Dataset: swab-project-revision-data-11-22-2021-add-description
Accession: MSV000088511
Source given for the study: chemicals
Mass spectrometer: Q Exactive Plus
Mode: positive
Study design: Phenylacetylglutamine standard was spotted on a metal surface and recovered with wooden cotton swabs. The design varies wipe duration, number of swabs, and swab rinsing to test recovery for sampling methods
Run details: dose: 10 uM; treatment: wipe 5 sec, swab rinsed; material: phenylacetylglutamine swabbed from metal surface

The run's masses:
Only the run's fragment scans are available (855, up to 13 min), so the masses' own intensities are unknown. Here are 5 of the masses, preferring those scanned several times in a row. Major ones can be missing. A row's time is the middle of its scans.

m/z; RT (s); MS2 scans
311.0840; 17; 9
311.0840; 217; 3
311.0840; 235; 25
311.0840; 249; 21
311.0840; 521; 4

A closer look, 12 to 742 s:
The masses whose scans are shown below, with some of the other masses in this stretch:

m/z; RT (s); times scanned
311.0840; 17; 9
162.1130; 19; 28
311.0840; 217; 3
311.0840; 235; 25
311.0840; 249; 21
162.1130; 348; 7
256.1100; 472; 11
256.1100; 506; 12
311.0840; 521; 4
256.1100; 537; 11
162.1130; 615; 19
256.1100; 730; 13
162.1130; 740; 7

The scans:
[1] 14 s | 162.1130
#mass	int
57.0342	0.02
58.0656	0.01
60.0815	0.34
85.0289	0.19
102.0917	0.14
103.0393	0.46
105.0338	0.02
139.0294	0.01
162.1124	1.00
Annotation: Ion formula C7H16NO3+; adduct and structure open. Likely class: Organonitrogen compounds.
Fragment ions:
  162.1124 = C7H16NO3+ (precursor)
  103.0393 = C4H7O3+ loss of C3H9N
  102.0917 = C5H12NO+ loss of C2H4O2
  85.0289 = C4H5O2+
  60.0815 = C3H10N+
  57.0342 = C3H5O+

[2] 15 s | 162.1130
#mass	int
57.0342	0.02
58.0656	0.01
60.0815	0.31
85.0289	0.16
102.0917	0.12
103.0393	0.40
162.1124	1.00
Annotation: Ion formula C7H16NO3+; adduct and structure open.
Fragment ions:
  162.1124 = C7H16NO3+ (precursor)
  103.0393 = C4H7O3+ loss of C3H9N
  102.0917 = C5H12NO+ loss of C2H4O2
  85.0289 = C4H5O2+
  60.0815 = C3H10N+
  57.0342 = C3H5O+

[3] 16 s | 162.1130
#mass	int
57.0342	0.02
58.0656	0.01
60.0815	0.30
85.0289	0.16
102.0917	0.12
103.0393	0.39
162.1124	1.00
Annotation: Ion formula C7H16NO3+; adduct and structure open. Likely class: Organonitrogen compounds.
Fragment ions:
  162.1124 = C7H16NO3+ (precursor)
  103.0393 = C4H7O3+ loss of C3H9N
  102.0917 = C5H12NO+ loss of C2H4O2
  85.0289 = C4H5O2+
  60.0815 = C3H10N+
  57.0342 = C3H5O+

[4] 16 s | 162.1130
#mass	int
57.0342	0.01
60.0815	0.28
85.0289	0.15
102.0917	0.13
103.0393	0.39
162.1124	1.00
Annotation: Ion formula C7H16NO3+; adduct and structure open. Likely class: Organonitrogen compounds.
Fragment ions:
  162.1124 = C7H16NO3+ (precursor)
  103.0393 = C4H7O3+ loss of C3H9N
  102.0917 = C5H12NO+ loss of C2H4O2
  85.0289 = C4H5O2+
  60.0815 = C3H10N+

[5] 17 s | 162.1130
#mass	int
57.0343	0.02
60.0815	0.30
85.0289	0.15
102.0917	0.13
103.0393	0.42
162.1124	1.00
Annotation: Ion formula C7H16NO3+; adduct and structure open.
Fragment ions:
  162.1124 = C7H16NO3+ (precursor)
  103.0393 = C4H7O3+ loss of C3H9N
  102.0917 = C5H12NO+ loss of C2H4O2
  85.0289 = C4H5O2+
  60.0815 = C3H10N+
  57.0343 = C3H5O+

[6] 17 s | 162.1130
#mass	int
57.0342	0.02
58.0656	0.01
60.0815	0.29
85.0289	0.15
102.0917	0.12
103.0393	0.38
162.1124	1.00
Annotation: Ion formula C7H16NO3+; adduct and structure open.
Fragment ions:
  162.1124 = C7H16NO3+ (precursor)
  103.0393 = C4H7O3+ loss of C3H9N
  102.0917 = C5H12NO+ loss of C2H4O2
  85.0289 = C4H5O2+
  60.0815 = C3H10N+
  57.0342 = C3H5O+

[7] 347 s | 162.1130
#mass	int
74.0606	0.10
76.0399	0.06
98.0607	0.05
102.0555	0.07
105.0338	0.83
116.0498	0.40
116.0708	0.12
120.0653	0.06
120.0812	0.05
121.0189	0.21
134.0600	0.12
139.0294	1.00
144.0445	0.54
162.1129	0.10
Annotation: Ion formula probably C7H16NO3+.

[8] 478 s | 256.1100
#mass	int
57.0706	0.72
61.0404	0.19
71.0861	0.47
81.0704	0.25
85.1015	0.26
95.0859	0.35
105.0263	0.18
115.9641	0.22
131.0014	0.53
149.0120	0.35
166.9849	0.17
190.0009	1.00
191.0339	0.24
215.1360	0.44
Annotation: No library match. Formula: undetermined. By mass alone: 95.0859 C7H11+, 85.1015 C6H13+, 81.0704 C6H9+.

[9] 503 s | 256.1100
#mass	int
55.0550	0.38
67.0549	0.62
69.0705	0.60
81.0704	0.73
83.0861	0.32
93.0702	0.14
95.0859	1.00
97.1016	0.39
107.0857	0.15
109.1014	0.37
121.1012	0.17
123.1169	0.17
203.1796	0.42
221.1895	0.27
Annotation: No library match. Formula: undetermined. By mass alone: 123.1169 C9H15+, 121.1012 C9H13+, 109.1014 C8H13+, 107.0857 C8H11+, 97.1016 C7H13+, 95.0859 C7H11+, 93.0702 C7H9+, 83.0861 C6H11+, 81.0704 C6H9+.

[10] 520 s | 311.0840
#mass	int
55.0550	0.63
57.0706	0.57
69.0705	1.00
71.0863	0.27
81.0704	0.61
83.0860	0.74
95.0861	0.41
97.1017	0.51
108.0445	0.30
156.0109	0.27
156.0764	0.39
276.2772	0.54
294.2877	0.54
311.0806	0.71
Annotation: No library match. Formula: undetermined. By mass alone: 108.0445 C6H6NO+, 97.1017 C7H13+, 95.0861 C7H11+, 83.0860 C6H11+, 81.0704 C6H9+.

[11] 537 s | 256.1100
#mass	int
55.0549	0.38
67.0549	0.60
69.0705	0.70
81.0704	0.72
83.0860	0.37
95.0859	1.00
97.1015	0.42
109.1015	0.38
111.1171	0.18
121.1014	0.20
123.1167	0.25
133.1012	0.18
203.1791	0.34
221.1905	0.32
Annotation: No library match. Formula: undetermined. By mass alone: 133.1012 C10H13+, 123.1167 C9H15+, 121.1014 C9H13+, 111.1171 C8H15+, 109.1015 C8H13+, 97.1015 C7H13+, 95.0859 C7H11+, 83.0860 C6H11+, 81.0704 C6H9+.

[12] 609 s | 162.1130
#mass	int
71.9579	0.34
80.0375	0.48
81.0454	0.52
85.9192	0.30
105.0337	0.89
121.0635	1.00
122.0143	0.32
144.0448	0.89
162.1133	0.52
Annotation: Ion formula probably C7H16NO3+. A better scan would help confirm this.

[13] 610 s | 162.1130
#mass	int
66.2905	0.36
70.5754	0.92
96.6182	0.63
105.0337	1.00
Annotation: Ion formula probably C7H16NO3+. A better scan would help confirm this.

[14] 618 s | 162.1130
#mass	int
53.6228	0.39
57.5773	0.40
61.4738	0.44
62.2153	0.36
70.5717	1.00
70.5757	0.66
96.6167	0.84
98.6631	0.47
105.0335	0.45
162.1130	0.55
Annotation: Ion formula probably C7H16NO3+. A better scan would help confirm this.

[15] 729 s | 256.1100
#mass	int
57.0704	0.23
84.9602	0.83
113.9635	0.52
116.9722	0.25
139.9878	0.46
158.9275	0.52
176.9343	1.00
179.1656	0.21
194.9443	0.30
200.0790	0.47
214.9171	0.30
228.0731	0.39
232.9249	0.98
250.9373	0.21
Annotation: Likely inorganic or metal-containing ion. A better scan would help confirm this.

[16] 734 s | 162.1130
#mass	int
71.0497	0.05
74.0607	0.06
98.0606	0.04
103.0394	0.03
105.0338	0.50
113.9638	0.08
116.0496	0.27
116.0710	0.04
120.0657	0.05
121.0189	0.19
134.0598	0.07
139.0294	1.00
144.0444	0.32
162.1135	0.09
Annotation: Ion formula probably C7H16NO3+.

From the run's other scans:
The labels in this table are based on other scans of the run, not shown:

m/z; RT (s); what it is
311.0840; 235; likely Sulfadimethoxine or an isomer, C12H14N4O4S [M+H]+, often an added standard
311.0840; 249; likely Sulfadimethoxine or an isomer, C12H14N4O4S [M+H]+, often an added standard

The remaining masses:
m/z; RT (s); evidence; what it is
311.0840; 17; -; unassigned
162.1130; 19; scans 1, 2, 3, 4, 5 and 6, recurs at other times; C7H16NO3+ (perhaps background, or a peak's tail)
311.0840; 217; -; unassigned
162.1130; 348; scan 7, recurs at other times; tentatively C7H16NO3+ (perhaps background, or a peak's tail)
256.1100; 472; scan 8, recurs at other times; unassigned (perhaps background, or a peak's tail)
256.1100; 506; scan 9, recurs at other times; unassigned (perhaps background, or a peak's tail)
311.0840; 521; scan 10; unassigned
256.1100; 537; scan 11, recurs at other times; unassigned (perhaps background, or a peak's tail)
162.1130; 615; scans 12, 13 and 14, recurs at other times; tentatively C7H16NO3+ (perhaps background, or a peak's tail)
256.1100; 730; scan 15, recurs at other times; probably an inorganic or metal-containing ion (perhaps background, or a peak's tail)
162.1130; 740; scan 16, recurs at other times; tentatively C7H16NO3+ (perhaps background, or a peak's tail)